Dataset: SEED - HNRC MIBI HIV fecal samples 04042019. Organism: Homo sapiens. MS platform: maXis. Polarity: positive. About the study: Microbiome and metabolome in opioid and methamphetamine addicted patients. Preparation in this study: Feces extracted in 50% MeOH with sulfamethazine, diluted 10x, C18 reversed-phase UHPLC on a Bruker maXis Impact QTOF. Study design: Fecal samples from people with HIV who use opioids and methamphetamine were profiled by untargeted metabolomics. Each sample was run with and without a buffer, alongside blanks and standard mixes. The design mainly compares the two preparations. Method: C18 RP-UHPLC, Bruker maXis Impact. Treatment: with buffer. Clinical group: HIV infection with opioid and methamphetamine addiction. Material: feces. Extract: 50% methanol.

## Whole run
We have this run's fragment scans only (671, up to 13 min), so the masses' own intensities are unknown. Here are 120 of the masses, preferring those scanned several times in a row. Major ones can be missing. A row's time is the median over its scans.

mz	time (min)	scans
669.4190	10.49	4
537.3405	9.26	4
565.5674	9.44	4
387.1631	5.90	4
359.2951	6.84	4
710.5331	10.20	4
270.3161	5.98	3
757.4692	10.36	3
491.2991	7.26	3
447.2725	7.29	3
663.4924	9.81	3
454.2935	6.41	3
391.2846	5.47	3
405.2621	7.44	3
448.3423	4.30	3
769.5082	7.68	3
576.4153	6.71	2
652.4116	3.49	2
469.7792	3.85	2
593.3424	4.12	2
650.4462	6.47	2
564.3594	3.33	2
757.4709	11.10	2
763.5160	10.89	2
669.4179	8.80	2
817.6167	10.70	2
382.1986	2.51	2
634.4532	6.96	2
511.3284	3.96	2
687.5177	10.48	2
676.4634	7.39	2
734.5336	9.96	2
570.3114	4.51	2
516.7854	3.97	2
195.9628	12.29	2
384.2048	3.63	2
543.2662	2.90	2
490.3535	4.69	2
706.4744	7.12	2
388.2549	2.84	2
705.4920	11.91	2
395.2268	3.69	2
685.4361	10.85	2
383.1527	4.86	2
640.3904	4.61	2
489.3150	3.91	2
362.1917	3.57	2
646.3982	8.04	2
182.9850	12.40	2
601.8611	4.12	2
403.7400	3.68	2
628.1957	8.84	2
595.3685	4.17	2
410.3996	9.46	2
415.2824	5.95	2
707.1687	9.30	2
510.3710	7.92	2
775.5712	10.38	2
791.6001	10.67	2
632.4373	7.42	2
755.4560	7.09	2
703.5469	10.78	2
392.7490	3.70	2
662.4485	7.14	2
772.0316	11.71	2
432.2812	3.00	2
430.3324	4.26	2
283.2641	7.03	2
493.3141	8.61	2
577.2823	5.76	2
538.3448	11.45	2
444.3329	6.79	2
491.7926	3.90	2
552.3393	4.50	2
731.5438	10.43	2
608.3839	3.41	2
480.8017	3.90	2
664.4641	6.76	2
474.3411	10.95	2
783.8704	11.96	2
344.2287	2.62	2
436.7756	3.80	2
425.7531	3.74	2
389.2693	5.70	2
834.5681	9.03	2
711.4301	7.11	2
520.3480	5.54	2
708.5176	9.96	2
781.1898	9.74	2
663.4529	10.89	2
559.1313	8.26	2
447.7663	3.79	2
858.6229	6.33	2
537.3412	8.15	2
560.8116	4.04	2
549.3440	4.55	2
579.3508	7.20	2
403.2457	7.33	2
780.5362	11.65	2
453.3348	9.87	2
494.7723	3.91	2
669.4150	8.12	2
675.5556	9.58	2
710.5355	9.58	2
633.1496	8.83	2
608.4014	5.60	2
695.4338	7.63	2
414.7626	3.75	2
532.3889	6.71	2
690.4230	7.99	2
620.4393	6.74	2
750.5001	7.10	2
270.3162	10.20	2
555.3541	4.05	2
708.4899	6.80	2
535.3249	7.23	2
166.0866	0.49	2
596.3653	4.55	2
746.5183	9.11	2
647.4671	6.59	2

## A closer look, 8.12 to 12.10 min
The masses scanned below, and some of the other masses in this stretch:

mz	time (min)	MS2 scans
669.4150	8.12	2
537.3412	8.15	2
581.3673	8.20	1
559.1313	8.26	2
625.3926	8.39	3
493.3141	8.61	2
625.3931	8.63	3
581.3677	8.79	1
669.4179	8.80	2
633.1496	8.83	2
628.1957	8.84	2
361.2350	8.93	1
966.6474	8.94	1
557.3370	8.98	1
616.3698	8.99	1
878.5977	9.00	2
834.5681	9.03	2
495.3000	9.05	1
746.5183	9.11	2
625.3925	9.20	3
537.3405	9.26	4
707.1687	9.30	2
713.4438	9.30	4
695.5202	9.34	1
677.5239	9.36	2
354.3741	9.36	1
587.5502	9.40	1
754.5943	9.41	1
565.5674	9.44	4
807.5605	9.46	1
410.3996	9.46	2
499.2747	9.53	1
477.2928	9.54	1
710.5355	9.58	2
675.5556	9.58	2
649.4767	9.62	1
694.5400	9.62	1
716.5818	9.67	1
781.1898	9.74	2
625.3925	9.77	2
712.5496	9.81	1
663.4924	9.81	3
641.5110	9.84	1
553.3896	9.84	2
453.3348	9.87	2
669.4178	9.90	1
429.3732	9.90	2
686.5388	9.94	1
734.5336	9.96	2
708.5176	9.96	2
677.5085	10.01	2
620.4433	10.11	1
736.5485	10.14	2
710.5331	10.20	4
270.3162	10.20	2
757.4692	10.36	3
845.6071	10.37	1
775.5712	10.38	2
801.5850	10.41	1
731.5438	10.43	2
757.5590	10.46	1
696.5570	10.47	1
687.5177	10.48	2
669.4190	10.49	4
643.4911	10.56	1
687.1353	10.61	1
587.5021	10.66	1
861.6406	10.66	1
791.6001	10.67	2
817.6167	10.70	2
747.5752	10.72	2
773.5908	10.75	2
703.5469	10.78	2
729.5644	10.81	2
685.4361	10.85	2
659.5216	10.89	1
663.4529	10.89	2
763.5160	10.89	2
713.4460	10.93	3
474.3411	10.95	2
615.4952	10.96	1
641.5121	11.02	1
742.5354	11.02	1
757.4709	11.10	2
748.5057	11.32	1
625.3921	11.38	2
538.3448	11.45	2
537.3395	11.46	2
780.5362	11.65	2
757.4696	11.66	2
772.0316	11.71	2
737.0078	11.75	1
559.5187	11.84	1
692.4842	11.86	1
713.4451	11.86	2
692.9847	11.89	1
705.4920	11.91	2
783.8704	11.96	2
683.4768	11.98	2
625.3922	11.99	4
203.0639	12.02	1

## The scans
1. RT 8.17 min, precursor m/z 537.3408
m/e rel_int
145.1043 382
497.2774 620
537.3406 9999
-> Ion formula probably C28H50NaO8+. This ion alone may not settle the call.

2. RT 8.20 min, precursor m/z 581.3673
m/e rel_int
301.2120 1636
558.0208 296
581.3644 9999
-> Ion formula probably C30H54NaO9+. This ion alone may not settle the call.

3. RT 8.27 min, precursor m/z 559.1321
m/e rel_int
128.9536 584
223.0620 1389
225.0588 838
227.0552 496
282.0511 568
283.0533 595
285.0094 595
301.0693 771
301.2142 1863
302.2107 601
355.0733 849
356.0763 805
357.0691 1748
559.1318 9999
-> Likely siloxane background ion. A better scan would help confirm this.

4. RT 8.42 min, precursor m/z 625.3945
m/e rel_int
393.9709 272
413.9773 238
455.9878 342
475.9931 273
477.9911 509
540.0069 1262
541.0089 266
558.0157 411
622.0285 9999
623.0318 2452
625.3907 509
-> Ion formula probably C34H57O10+. The call may need more than this one scan. Some main peaks are unassigned, so the spectrum may be mixed.

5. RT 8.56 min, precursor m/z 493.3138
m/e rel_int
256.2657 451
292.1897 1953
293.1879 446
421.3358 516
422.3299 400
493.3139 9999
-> Ion formula probably C26H46NaO7+. This ion alone may not settle the call.

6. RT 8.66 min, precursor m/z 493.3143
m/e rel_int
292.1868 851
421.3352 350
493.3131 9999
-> Ion formula C26H46NaO7+; adduct and structure open. This ion alone may not settle the call.

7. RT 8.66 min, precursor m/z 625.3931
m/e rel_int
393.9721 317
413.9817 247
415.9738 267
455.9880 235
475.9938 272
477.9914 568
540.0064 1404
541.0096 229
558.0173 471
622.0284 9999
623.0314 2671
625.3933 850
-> Ion formula probably C34H57O10+. The call may need more than this one scan. Some main peaks are unassigned, so the spectrum may be mixed.

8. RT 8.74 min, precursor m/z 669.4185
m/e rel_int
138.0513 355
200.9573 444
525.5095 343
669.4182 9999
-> Ion formula probably C34H62NaO11+. This ion alone may not settle the call.

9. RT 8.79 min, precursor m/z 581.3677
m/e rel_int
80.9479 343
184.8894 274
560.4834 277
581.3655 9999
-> Ion formula probably C30H54NaO9+. This ion alone may not settle the call.

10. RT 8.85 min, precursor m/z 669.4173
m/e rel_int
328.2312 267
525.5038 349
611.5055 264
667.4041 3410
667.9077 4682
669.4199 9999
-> Ion formula probably C34H62NaO11+. This ion alone may not settle the call.

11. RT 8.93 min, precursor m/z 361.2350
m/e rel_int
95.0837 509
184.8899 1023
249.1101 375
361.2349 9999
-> Ion formula probably C20H34NaO4+.

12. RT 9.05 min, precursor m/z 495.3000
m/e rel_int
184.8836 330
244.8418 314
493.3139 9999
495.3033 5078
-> Ion formula probably C33H39N2O2+. A better scan would help confirm this. Some main peaks are unassigned, so the spectrum may be mixed.

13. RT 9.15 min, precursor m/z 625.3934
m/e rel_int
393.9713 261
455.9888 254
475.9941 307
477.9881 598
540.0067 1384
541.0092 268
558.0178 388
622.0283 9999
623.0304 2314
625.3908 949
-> Ion formula probably C34H57O10+. The call may need more than this one scan. Some main peaks are unassigned, so the spectrum may be mixed.

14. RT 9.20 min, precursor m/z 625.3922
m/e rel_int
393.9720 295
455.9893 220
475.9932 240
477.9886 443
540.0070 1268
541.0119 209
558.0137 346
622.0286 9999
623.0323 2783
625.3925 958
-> Ion formula probably C32H58NaO10+. This ion alone may not settle the call. Some main peaks are unassigned, so the spectrum may be mixed.

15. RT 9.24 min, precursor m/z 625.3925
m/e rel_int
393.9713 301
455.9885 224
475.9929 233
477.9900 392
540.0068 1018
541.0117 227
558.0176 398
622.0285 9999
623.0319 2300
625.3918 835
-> Ion formula probably C32H58NaO10+. This ion alone may not settle the call. Some main peaks are unassigned, so the spectrum may be mixed.

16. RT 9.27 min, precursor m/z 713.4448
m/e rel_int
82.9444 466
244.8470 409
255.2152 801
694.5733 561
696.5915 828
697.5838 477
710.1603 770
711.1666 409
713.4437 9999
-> Ion formula probably C36H66NaO12+. This ion alone may not settle the call.

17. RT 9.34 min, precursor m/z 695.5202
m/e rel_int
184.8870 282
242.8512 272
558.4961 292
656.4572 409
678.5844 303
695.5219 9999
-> Ion formula probably C42H72NaO6+. A better scan would help confirm this.

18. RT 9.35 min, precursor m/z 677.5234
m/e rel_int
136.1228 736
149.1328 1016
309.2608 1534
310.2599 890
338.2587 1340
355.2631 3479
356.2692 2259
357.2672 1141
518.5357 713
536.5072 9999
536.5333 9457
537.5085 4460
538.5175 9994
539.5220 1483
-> Ion formula probably C36H74N2O7P+.
Peak assignments:
149.1328: C11H17+
355.2631: C24H35O2+

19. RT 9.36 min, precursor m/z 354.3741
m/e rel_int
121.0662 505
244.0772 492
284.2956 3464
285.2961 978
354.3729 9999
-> Likely amylamine-C18:0, CCCCCCCCCCCCCCCCCC(=O)NCCCCC or a close isomer (C23H47NO, [M+H]+).
Candidates for C23H47NO [M+H]+, with the chance of each:
amylamine-C18:0, CCCCCCCCCCCCCCCCCC(=O)NCCCCC: 0.23
N-pentan-3-yloctadecanamide, CCCCCCCCCCCCCCCCCC(=O)NC(CC)CC: 0.04
something else: 0.73
Peak assignments:
284.2956: C18H38NO+ (C5H10 lost)
354.3729: C23H48NO+ (precursor)

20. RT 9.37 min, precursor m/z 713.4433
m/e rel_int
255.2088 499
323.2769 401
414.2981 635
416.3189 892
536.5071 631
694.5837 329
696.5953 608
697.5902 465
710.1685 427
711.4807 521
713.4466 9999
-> Ion formula probably C36H66NaO12+. This ion alone may not settle the call.

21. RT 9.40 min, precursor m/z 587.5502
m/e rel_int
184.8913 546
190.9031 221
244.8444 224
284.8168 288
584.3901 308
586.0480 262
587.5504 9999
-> Ion formula C36H72N2NaO2+; adduct and structure open. This ion alone may not settle the call.

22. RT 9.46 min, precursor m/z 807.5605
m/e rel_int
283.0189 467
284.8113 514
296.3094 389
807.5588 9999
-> Ion formula C44H80NaO11+; adduct and structure open. This ion alone may not settle the call.

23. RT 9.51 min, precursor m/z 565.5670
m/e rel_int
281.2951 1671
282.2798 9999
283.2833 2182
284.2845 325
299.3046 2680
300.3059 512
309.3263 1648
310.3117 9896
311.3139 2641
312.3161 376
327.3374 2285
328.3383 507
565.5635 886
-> Likely N-[2-(hexadecanoylamino)ethyl]octadecanamide, CCCCCCCCCCCCCCCCCC(=O)NCCNC(=O)CCCCCCCCCCCCCCC or a close isomer (C36H72N2O2, [M+H]+). Likely class: Fatty Acyls.
Peak assignments:
281.2951: C18H37N2+
282.2798: C18H36NO+
309.3263: C20H41N2+
310.3117: C20H40NO+
327.3374: C20H43N2O+
565.5635: C36H73N2O2+ (precursor)

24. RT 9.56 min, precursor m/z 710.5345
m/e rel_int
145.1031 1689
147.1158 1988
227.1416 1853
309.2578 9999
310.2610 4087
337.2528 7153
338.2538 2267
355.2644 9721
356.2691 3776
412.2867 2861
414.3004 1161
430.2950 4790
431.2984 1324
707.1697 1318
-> Likely formula C44H71NO6 ([M+H]+, ion C44H72NO6+). Likely class: Steroids and steroid derivatives.
Candidates for C44H71NO6 [M+H]+, with the chance of each:
CCCCCC=CCC=CCCCCCCCC(=O)OC1CCC2(C)C(CCC3C2CC(=O)C2(C)C(C(C)CCC(=O)NCC(=O)O)CCC32)C1 (in silico): 0.21
something else: 0.79
Peak assignments:
309.2578: C23H33+
337.2528: C24H33O+
355.2644: C24H35O2+
412.2867: C26H38NO3+
414.3004: C26H40NO3+
430.2950: C26H40NO4+

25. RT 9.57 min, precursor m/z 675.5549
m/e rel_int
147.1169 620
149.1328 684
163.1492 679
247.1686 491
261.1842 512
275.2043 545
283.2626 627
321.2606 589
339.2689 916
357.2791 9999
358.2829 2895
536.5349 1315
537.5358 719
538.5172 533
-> Likely formula C42H74O6 ([M+H]+, ion C42H75O6+). Likely class: Steroids and steroid derivatives.
Candidates for C42H74O6 [M+H]+, with the chance of each:
CCCCCCC(O)CCCCCCCCCCC(=O)OC1CCC2(C)C(CCC3C2CC(O)C2(C)C(C(C)CCC(=O)O)CCC32)C1 (in silico): 0.08
CCCCCCC(O)CCCCCCCCCCC(=O)OC1CCC2(C)C(C1)CC(O)C1C2CCC2(C)C(C(C)CCC(=O)O)CCC12 (in silico): 0.06
something else: 0.86
Peak assignments:
147.1169: C11H15+
149.1328: C11H17+
163.1492: C12H19+
247.1686: C16H23O2+
261.1842: C17H25O2+
283.2626: C18H35O2+
339.2689: C24H35O+
357.2791: C24H37O2+

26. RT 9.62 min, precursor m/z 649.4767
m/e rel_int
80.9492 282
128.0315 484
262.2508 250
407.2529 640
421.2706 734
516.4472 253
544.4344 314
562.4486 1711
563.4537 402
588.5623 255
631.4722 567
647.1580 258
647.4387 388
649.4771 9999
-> Likely formula C35H66N2O7 ([M+Na]+, ion C35H66N2NaO7+).
Peak assignments:
128.0315: C3H7NNaO3+
262.2508: C16H33NNa+
407.2529: C20H36N2NaO5+
544.4344: C32H59NNaO4+
562.4486: C34H60NO5+
649.4771: C35H66N2NaO7+ (precursor)

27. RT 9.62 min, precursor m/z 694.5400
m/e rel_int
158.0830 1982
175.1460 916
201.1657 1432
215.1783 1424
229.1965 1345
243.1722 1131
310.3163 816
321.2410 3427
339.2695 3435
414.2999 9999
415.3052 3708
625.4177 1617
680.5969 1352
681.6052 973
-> Unassigned.

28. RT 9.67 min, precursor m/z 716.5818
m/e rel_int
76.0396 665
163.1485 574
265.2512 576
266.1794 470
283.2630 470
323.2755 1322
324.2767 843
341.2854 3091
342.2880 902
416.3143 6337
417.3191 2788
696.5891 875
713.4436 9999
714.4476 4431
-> Ion formula probably C44H78NO6+. A better scan would help confirm this.

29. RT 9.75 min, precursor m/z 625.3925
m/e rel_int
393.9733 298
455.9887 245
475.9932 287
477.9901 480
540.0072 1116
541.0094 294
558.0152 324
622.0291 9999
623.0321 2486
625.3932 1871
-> Ion formula probably C32H58NaO10+. This ion alone may not settle the call. Some main peaks are unassigned, so the spectrum may be mixed.

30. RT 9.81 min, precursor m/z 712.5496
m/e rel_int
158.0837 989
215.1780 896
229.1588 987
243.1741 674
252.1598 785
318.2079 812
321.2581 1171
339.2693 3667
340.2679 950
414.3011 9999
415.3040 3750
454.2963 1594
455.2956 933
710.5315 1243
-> [M+H]+ of C44H73NO6; a weak lead is CCCCCC=CCC=CCCCCCCCC(=O)OC1CCC2(C)C(CCC3C2CC(O)C2(C)C(C(C)CCC(=O)NCC(=O)O)CCC32)C1 or something close to it. Likely class: Steroids and steroid derivatives.
Peak assignments:
229.1588: C16H21O+
243.1741: C17H23O+
252.1598: C14H22NO3+
318.2079: C19H28NO3+
321.2581: C24H33+
339.2693: C24H35O+
414.3011: C26H40NO3+
454.2963: C28H40NO4+

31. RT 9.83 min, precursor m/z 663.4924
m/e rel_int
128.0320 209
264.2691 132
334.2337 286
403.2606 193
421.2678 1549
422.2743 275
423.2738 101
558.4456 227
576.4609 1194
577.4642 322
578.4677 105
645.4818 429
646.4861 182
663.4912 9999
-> [M+Na]+ of C36H68N2O7; a weak lead is Topostin D (D640), CCCCCCCCCCCCCC(CC(=O)NCC(=O)NC(CO)C(=O)O)OC(=O)CCCCCCCCCCCC(C)C or something close to it. Likely class: Carboxylic acids and derivatives.
Peak assignments:
128.0320: C3H7NNaO3+
264.2691: C18H34N+
421.2678: C21H38N2NaO5+
645.4818: C36H66N2NaO6+ (H2O lost)
663.4912: C36H68N2NaO7+ (precursor)

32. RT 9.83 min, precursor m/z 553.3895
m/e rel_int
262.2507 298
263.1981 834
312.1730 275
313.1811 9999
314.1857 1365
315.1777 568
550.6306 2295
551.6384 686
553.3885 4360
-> Ion formula probably C30H58NaO5S+.
Candidates for C30H58O5S [M+Na]+, with the chance of each:
Didodecyl 3,3'-sulphinylbispropionate, CCCCCCCCCCCCOC(=O)CC[S+]([O-])CCC(=O)OCCCCCCCCCCCC: 0.37
something else: 0.63
Peak assignments:
263.1981: C15H28NaO2+
313.1811: C15H30NaO3S+
553.3885: C30H58NaO5S+ (precursor)

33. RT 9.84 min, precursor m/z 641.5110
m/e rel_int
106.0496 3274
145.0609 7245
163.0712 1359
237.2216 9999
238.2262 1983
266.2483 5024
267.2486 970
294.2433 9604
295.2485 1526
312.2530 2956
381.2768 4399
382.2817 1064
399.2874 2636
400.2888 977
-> Appears at about the same time as scan 31, and together they fit one molecule, C36H68N2O7, as [M+Na]+ there and [M+H]+ here. So this ion is probably C36H69N2O7+.
Candidates for C36H68N2O7 [M+H]+, with the chance of each:
Topostin D (D640), CCCCCCCCCCCCCC(CC(=O)NCC(=O)NC(CO)C(=O)O)OC(=O)CCCCCCCCCCCC(C)C: 0.21
CC(C)CCCCCCCCCCCC(=O)OC(CCCCCCCCCCC(C)C)CC(=O)NCC(=O)NC(CO)C(=O)O: 0.20
NAGlySer 15:0/16:0, CCCCCCCCCCCCCCC(=O)OC(CCCCCCCC)CCCCCCC(=O)NCC(=O)NC(CO)C(=O)O: 0.13
something else: 0.46
Peak assignments:
106.0496: C3H8NO3+
145.0609: C5H9N2O3+
163.0712: C5H11N2O4+
237.2216: C16H29O+
266.2483: C17H32NO+
294.2433: C18H32NO2+
312.2530: C18H34NO3+

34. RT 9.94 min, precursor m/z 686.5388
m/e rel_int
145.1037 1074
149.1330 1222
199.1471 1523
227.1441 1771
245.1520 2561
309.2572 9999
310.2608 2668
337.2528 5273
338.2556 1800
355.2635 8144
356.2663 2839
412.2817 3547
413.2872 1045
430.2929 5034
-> Ion formula C42H72NO6+; adduct and structure open. Likely class: Steroids and steroid derivatives.
Peak assignments:
149.1330: C11H17+
227.1441: C16H19O+
309.2572: C23H33+
337.2528: C24H33O+
355.2635: C24H35O2+
412.2817: C23H40O6+•

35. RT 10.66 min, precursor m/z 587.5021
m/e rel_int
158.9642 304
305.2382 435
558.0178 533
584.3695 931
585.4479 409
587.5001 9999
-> Ion formula probably C36H68NaO4+. A better scan would help confirm this.

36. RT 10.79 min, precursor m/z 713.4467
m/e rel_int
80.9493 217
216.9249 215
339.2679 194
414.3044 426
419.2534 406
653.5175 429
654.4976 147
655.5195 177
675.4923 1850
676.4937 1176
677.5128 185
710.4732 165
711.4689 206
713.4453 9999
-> Ion formula probably C37H62N4NaO8+. A better scan would help confirm this.

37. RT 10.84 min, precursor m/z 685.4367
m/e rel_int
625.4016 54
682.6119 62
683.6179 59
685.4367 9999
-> Ion formula probably C42H63NaO4P+. This ion alone may not settle the call.

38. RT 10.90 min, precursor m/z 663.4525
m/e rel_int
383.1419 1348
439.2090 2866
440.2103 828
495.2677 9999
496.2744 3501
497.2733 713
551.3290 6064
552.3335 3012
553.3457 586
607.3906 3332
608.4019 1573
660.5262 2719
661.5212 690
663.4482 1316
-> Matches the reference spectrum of Tris(2,4-di-tert-butylphenyl)phosphate. Formula C42H63O4P, ion [M+H]+, structure CC(C)(C)c1ccc(OP(=O)(Oc2ccc(C(C)(C)C)cc2C(C)(C)C)Oc2ccc(C(C)(C)C)cc2C(C)(C)C)c(C(C)(C)C)c1.
Peak assignments:
383.1419: C22H24O4P+
495.2677: C30H40O4P+
496.2744: C30H41O4P+•
551.3290: C34H48O4P+
607.3906: C38H56O4P+ (C4H8 lost)
663.4482: C42H64O4P+ (precursor)

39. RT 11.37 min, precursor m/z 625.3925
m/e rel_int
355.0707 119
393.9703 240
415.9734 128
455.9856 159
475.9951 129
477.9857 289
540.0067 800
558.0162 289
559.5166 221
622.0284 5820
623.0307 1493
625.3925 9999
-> Ion formula C32H58NaO10+; adduct and structure open. This ion alone may not settle the call.

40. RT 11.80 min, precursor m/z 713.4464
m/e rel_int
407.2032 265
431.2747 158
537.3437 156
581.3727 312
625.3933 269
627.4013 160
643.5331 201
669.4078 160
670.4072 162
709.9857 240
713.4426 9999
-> Ion formula probably C36H66NaO12+. This ion alone may not settle the call.

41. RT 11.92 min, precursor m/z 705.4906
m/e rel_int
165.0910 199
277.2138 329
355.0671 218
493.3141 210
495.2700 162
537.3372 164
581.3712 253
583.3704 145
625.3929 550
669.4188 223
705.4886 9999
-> Ion formula probably C36H69N2O11+. This ion alone may not settle the call.

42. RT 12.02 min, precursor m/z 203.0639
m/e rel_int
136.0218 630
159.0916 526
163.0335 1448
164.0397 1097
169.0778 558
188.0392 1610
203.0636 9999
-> Likely formula C11H10N2S ([M+H]+, ion C11H11N2S+). Likely class: Benzimidazoles.
Candidates, with the chance of each:
1,6-dimethyl-[1,3]thiazolo[3,2-a]benzimidazole, Cc1ccc2c(c1)nc1scc(C)n12 as [M+H]+: 0.27
1,4-dimethyl-[1,3]thiazolo[3,2-a]benzimidazol-4-ium, Cc1csc2n1c1ccccc1[n+]2C as [M]+: 0.15
Cc1ccc2nc3scc(C)n3c2c1 as [M+H]+ (in silico): 0.10
something else: 0.48
Peak assignments:
136.0218: C7H6NS+ (C4H5N lost)
159.0916: C10H11N2+ (CS lost)
163.0335: C8H7N2S+ (C3H4 lost)
164.0397: C8H8N2S+•
203.0636: C11H11N2S+ (precursor)

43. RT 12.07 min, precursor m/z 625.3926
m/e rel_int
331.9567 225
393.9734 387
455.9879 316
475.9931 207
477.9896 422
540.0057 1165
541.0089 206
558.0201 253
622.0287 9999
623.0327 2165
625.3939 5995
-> Ion formula C32H58NaO10+; adduct and structure open. This ion alone may not settle the call. Some main peaks are unassigned, so the spectrum may be mixed.

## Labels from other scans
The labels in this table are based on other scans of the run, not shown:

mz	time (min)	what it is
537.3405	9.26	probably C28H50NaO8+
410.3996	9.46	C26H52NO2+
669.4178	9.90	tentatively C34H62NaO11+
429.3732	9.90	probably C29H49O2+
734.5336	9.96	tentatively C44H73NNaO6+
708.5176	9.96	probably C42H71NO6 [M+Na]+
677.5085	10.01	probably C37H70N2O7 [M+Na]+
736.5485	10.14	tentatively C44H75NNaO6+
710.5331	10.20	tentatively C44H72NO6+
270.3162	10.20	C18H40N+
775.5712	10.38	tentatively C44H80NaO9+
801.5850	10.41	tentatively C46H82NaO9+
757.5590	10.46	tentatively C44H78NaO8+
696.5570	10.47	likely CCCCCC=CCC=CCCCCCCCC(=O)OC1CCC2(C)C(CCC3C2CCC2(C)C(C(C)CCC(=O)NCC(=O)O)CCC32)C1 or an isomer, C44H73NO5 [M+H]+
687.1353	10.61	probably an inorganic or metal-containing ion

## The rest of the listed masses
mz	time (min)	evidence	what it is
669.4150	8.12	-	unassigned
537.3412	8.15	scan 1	tentatively C28H50NaO8+
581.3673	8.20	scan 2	tentatively C30H54NaO9+
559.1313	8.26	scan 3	probably a siloxane background ion
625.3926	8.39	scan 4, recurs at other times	tentatively C34H57O10+ (the spectrum may be mixed) (perhaps background, or a peak's tail)
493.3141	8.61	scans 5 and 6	tentatively C26H46NaO7+
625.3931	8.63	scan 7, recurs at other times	tentatively C34H57O10+ (the spectrum may be mixed) (perhaps background, or a peak's tail)
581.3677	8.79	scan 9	tentatively C30H54NaO9+
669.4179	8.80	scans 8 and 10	tentatively C34H62NaO11+
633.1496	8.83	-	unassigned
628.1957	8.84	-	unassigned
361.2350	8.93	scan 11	tentatively C20H34NaO4+
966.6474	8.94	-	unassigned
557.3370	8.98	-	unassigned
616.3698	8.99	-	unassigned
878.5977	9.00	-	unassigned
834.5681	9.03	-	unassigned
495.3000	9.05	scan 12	tentatively C33H39N2O2+ (the spectrum may be mixed)
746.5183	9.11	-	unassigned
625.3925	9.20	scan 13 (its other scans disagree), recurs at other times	tentatively C34H57O10+ (the spectrum may be mixed) (perhaps background, or a peak's tail)
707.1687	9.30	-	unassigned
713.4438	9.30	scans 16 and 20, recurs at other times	tentatively C36H66NaO12+ (perhaps background, or a peak's tail)
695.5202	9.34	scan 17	tentatively C42H72NaO6+
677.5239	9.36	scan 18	tentatively C36H74N2O7P+
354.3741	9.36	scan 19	likely amylamine-C18:0 or an isomer, C23H47NO [M+H]+
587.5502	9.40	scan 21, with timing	probably [M+Na]+ of the molecule that gives 565.5674 (likely N-[2-(hexadecanoylamino)ethyl]octadecanamide or an isomer), usually a lab contaminant
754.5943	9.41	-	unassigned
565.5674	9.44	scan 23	likely N-[2-(hexadecanoylamino)ethyl]octadecanamide or an isomer, C36H72N2O2 [M+H]+, usually a lab contaminant
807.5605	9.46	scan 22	probably C44H80NaO11+
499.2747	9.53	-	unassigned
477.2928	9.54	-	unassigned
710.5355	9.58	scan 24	probably C44H71NO6 [M+H]+
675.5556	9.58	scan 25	probably C42H74O6 [M+H]+
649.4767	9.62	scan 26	probably C35H66N2O7 [M+Na]+
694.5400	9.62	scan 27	unassigned
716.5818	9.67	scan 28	tentatively C44H78NO6+
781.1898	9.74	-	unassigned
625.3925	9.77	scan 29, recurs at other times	tentatively C32H58NaO10+ (the spectrum may be mixed) (perhaps background, or a peak's tail)
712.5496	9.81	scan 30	tentatively CCCCCC=CCC=CCCCCCCCC(=O)OC1CCC2(C)C(CCC3C2CC(O)C2(C)C(C(C)CCC(=O)NCC(=O)O)CCC32)C1 or an isomer, C44H73NO6 [M+H]+
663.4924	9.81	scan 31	tentatively Topostin D (D640) or an isomer, C36H68N2O7 [M+Na]+
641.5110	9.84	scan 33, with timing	probably [M+H]+ of the molecule that gives 663.4924 (tentatively Topostin D (D640) or an isomer)
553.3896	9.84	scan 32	tentatively C30H58NaO5S+
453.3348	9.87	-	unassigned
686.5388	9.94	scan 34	C42H72NO6+
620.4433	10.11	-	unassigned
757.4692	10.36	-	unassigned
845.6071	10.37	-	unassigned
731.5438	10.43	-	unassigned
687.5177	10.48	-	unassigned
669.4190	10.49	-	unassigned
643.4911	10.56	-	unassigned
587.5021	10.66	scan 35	tentatively C36H68NaO4+
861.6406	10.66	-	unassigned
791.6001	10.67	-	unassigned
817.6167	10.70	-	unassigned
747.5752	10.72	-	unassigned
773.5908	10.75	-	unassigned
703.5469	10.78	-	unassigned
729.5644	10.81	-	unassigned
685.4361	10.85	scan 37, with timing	probably [M+Na]+ of the molecule that gives 663.4529 (putatively Tris(2,4-di-tert-butylphenyl)phosphate), usually a lab contaminant
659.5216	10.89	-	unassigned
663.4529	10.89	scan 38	putatively Tris(2,4-di-tert-butylphenyl)phosphate, C42H63O4P [M+H]+, usually a lab contaminant
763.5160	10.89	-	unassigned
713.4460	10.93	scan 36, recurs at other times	tentatively C37H62N4NaO8+ (perhaps background, or a peak's tail)
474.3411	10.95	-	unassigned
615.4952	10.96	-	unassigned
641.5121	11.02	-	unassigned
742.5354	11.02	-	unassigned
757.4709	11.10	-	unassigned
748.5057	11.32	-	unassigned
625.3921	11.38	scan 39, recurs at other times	probably C32H58NaO10+ (perhaps background, or a peak's tail)
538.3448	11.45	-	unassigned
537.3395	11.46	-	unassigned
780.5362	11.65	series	likely a PEG-type polymer or detergent, in a series 44.026 Da apart in neutral mass
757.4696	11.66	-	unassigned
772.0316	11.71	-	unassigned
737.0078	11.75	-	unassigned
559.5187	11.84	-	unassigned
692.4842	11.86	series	likely a PEG-type polymer or detergent, in a series 44.026 Da apart in neutral mass
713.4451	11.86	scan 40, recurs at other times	tentatively C36H66NaO12+ (perhaps background, or a peak's tail)
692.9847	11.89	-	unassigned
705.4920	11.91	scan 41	tentatively C36H69N2O11+
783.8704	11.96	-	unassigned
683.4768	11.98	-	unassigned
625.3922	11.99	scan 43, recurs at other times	probably C32H58NaO10+ (the spectrum may be mixed) (perhaps background, or a peak's tail)
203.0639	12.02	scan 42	probably C11H10N2S [M+H]+

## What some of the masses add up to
- At 9.44 min, 2 masses probably come from one molecule, likely N-[2-(hexadecanoylamino)ethyl]octadecanamide or an isomer (C36H72N2O2), usually a lab contaminant: 565.5674 [M+H]+ and 587.5502 [M+Na]+.
- At 9.81 min, 2 masses probably come from one molecule, tentatively Topostin D (D640) or an isomer (C36H68N2O7): 663.4924 [M+Na]+ and 641.5110 [M+H]+.
- At 10.89 min, 2 masses probably come from one molecule, putatively Tris(2,4-di-tert-butylphenyl)phosphate (C42H63O4P), usually a lab contaminant: 663.4529 [M+H]+ and 685.4361 [M+Na]+.